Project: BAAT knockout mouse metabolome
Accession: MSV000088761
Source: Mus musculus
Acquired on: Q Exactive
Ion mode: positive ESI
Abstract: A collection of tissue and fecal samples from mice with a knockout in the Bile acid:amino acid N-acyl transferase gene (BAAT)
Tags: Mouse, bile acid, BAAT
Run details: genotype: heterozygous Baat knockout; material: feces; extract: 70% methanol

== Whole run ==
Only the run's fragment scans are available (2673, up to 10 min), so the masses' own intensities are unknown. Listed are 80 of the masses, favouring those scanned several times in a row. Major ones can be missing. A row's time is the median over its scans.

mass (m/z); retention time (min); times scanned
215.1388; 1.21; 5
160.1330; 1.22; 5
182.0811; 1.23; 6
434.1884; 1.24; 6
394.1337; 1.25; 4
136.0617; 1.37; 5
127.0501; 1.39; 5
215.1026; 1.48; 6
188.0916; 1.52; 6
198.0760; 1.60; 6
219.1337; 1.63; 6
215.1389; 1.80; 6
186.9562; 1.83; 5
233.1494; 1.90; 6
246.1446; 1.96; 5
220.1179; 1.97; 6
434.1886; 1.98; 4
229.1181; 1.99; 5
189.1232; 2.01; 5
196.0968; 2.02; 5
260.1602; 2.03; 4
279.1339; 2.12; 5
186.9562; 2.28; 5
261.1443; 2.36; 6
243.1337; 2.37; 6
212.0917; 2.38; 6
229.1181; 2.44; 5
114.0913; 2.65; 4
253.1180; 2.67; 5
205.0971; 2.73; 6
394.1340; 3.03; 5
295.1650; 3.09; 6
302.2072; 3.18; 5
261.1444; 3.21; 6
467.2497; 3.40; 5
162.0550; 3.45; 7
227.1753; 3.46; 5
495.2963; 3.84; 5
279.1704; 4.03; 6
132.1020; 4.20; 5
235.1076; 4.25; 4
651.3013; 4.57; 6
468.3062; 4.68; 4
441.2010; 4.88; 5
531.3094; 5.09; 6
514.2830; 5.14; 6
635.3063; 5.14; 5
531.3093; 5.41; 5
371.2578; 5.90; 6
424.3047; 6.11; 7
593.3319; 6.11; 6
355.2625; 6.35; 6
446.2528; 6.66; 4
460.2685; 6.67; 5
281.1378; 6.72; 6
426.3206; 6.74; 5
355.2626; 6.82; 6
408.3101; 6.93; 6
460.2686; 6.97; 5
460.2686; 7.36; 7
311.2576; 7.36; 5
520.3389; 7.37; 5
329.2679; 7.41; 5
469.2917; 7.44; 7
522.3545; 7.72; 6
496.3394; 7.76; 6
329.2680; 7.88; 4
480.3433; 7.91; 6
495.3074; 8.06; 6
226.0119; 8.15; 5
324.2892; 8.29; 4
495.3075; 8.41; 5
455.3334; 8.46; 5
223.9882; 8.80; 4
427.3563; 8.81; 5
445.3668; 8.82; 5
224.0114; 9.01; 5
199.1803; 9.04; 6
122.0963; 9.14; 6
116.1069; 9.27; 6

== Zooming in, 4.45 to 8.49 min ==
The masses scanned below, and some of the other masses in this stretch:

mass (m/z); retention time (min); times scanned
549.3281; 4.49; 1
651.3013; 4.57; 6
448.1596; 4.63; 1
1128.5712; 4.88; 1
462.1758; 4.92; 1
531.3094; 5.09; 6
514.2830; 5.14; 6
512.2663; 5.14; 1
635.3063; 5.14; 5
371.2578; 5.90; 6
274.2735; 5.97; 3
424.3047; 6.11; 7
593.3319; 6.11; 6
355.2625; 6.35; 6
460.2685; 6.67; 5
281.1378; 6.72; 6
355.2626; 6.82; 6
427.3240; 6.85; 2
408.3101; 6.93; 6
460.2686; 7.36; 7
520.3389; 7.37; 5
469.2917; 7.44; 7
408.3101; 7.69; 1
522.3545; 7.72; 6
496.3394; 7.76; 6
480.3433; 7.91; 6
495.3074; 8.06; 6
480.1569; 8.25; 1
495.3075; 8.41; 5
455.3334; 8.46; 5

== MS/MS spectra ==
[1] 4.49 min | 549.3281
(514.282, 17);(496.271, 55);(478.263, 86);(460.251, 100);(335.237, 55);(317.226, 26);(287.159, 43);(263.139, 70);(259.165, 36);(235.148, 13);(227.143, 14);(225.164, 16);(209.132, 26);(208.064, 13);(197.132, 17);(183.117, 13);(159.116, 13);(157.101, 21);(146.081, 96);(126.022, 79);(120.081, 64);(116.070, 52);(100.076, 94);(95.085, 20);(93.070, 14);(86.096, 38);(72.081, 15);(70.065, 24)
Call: Small ions: 159.116 C12H15+, 157.101 C12H13+, 146.081 C6H12NO3+, 120.081 C8H10N+, 116.070 C5H10NO2+, 100.076 C5H10NO+, 95.085 C7H11+, 93.070 C7H9+, 86.096 C5H12N+, 72.081 C4H10N+, 70.065 C4H8N+. Commonly read as 120.081 (phenylalanine immonium), 86.096 (leucine or isoleucine immonium), 70.065 (proline immonium), though other structures fit.

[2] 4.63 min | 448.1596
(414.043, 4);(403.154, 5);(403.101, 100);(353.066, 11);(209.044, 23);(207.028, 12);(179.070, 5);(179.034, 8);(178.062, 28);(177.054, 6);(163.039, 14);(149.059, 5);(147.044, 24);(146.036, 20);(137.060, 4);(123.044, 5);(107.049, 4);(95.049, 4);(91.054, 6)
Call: Likely formula C22H22O9 ([M+NH4]+, ion C22H26NO9+). Estimated probability 0.89.
Assigned peaks:
  91.054 C7H7+
  95.049 C6H7O+
  107.049 C7H7O+
  123.044 C7H7O2+
  137.060 C8H9O2+
  146.036 C9H6O2+•
  147.044 C9H7O2+
  149.059 C9H9O2+
  163.039 C9H7O3+
  177.054 C10H9O3+
  178.062 C10H10O3+•
  179.034 C9H7O4+
  179.070 C10H11O3+
  207.028 C10H7O5+
  209.044 C10H9O5+
  353.066 C19H13O7+
  403.101 C20H19O9+

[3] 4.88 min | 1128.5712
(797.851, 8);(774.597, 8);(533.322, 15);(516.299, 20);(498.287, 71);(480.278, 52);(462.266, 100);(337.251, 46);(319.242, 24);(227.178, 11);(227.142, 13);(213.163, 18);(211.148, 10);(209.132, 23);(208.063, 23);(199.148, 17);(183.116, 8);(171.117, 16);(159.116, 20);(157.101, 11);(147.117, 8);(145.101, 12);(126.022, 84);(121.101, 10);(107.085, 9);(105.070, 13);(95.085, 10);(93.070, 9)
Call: Small ions: 171.117 C13H15+, 159.116 C12H15+, 157.101 C12H13+, 147.117 C11H15+, 145.101 C11H13+, 121.101 C9H13+, 107.085 C8H11+, 105.070 C8H9+, 95.085 C7H11+, 93.070 C7H9+.

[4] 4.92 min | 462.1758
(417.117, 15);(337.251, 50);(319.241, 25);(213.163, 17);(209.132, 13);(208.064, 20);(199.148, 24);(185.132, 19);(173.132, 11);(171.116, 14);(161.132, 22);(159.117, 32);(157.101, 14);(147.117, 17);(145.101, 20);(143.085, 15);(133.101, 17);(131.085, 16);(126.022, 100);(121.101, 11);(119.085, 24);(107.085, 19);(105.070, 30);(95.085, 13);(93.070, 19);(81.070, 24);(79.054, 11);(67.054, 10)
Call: Likely formula C23H24O9 ([M+NH4]+, ion C23H28NO9+). A better scan would help confirm this. Estimated probability 0.77.
Ranked candidates for C23H24O9 [M+NH4]+:
  13% CCOc1c(OC)cc(C2Oc3c(OC)cc4ccc(=O)oc4c3OC2CO)cc1OC (in silico)
  87% none of these
Assigned peaks:
  67.054 C5H7+
  79.054 C6H7+
  81.070 C6H9+
  93.070 C7H9+
  95.085 C7H11+
  105.070 C8H9+
  107.085 C8H11+
  119.085 C9H11+
  121.101 C9H13+
  131.085 C10H11+
  133.101 C10H13+
  143.085 C11H11+
  145.101 C11H13+
  147.117 C11H15+
  157.101 C12H13+
  159.117 C12H15+
  161.132 C12H17+
  171.116 C13H15+
  173.132 C13H17+
  185.132 C14H17+
  199.148 C15H19+
  209.132 C16H17+
  213.163 C16H21+
  417.117 C21H21O9+

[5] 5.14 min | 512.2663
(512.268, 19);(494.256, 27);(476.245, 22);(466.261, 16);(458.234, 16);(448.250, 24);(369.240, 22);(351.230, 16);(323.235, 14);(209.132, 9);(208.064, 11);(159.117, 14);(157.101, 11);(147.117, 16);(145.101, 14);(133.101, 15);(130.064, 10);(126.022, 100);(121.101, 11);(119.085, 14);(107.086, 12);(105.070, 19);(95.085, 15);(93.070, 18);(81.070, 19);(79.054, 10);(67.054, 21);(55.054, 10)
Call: Likely formula C26H41NO7S ([M+H]+, ion C26H42NO7S+). Estimated probability 0.80. Class: Steroids and steroid derivatives.
Assigned peaks:
  55.054 C4H7+
  67.054 C5H7+
  79.054 C6H7+
  81.070 C6H9+
  93.070 C7H9+
  95.085 C7H11+
  105.070 C8H9+
  107.086 C8H11+
  119.085 C9H11+
  121.101 C9H13+
  126.022 C2H8NO3S+
  130.064 C9H8N+
  133.101 C10H13+
  145.101 C11H13+
  147.117 C11H15+
  157.101 C12H13+
  159.117 C12H15+
  208.064 C7H14NO4S+
  209.132 C16H17+
  351.230 C24H31O2+
  448.250 C25H38NO4S+
  458.234 C26H36NO4S+
  466.261 C25H40NO5S+
  476.245 C26H38NO5S+
  494.256 C26H40NO6S+
  512.268 C26H42NO7S+ precursor

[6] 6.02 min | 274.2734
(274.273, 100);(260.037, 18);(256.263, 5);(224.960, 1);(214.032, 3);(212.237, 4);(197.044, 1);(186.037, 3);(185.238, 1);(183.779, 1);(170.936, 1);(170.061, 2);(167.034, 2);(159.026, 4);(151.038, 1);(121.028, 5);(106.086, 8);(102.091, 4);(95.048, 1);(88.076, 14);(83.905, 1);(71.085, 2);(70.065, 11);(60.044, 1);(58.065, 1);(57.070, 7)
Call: Composition C16H36NO2+; not identified further. Estimated probability 1.00. Class: Fatty Acyls.
Assigned peaks:
  57.070 C4H9+
  71.085 C5H11+
  212.237 C14H30N+
  256.263 C16H34NO+
  274.273 C16H36NO2+ precursor

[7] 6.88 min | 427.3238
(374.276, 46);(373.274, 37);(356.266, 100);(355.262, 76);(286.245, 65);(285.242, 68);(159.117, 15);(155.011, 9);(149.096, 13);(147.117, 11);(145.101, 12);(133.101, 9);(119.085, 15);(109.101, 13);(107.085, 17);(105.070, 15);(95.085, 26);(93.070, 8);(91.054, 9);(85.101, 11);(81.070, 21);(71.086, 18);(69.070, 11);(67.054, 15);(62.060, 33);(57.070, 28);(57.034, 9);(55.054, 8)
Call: Composition C24H44NO5+; not identified further. Estimated probability 0.98. Class: Steroids and steroid derivatives. What was isolated is the M+1 isotope of that ion.

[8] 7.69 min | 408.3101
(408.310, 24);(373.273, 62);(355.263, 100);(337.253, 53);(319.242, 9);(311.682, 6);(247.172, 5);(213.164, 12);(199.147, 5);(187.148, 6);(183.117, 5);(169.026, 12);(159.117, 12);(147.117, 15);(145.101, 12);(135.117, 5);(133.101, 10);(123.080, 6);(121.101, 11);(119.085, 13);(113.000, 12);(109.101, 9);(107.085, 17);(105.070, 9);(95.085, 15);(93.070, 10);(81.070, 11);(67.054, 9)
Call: Tentatively 7alpha-hydroxy-3-oxo-5beta-cholan-24-oate, CC(CCC(=O)O)C1CCC2C3C(O)CC4CC(=O)CCC4(C)C3CCC12C or a related isomer (C24H38O4, [M+NH4]+). Estimated probability 0.66. Class: Steroids and steroid derivatives.
Assigned peaks:
  67.054 C5H7+
  81.070 C6H9+
  93.070 C7H9+
  95.085 C7H11+
  105.070 C8H9+
  107.085 C8H11+
  109.101 C8H13+
  119.085 C9H11+
  121.101 C9H13+
  123.080 C8H11O+
  133.101 C10H13+
  135.117 C10H15+
  145.101 C11H13+
  147.117 C11H15+
  159.117 C12H15+
  183.117 C14H15+
  187.148 C14H19+
  213.164 C16H21+
  319.242 C24H31+
  337.253 C24H33O+
  355.263 C24H35O2+
  373.273 C24H37O3+
  408.310 C24H42NO4+ precursor

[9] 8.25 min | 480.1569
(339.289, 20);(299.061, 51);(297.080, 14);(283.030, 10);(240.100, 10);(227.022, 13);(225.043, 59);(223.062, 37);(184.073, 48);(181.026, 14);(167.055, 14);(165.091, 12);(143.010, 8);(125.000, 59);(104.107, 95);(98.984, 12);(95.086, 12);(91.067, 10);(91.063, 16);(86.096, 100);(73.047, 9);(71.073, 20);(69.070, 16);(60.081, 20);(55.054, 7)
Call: Small ions: 104.107 C5H14NO+, 95.086 C7H11+, 86.096 C5H12N+, 69.070 C5H9+, 60.081 C3H10N+, 55.054 C4H7+. Commonly read as 104.107 (choline), though other structures fit.

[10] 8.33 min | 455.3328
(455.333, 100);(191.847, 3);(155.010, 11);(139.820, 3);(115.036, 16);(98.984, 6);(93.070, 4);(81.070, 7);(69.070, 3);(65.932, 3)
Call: Likely formula C24H48O6 ([M+Na]+, ion C24H48NaO6+). Estimated probability 0.83.
Assigned peaks:
  69.070 C5H9+
  81.070 C6H9+
  93.070 C7H9+
  115.036 C3H8NaO3+
  455.333 C24H48NaO6+ precursor

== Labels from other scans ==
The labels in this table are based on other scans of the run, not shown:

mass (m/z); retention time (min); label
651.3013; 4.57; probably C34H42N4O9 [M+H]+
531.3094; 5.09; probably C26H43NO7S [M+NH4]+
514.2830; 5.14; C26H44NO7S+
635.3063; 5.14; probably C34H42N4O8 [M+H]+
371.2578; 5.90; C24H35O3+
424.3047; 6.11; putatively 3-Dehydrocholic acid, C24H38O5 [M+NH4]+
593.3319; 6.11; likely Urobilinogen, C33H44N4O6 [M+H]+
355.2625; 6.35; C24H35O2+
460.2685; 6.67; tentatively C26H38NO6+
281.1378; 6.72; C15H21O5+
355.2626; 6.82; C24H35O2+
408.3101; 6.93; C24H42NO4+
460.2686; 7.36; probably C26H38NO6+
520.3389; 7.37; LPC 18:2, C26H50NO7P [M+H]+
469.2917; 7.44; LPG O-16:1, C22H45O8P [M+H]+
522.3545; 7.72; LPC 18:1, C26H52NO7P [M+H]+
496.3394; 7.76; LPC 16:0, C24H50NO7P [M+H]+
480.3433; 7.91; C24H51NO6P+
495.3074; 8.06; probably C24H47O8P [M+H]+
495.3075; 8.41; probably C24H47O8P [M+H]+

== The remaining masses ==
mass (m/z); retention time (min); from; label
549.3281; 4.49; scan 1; unknown
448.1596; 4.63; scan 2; probably C22H22O9 [M+NH4]+
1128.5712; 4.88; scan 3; unknown
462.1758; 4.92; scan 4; probably C23H24O9 [M+NH4]+
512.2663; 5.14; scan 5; probably C26H41NO7S [M+H]+
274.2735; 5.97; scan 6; C16H36NO2+
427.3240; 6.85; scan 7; perhaps an isotope peak of C24H44NO5+
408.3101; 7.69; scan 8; tentatively 7alpha-hydroxy-3-oxo-5beta-cholan-24-oate or an isomer, C24H38O4 [M+NH4]+
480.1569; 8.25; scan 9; unknown
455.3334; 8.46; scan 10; probably C24H48O6 [M+Na]+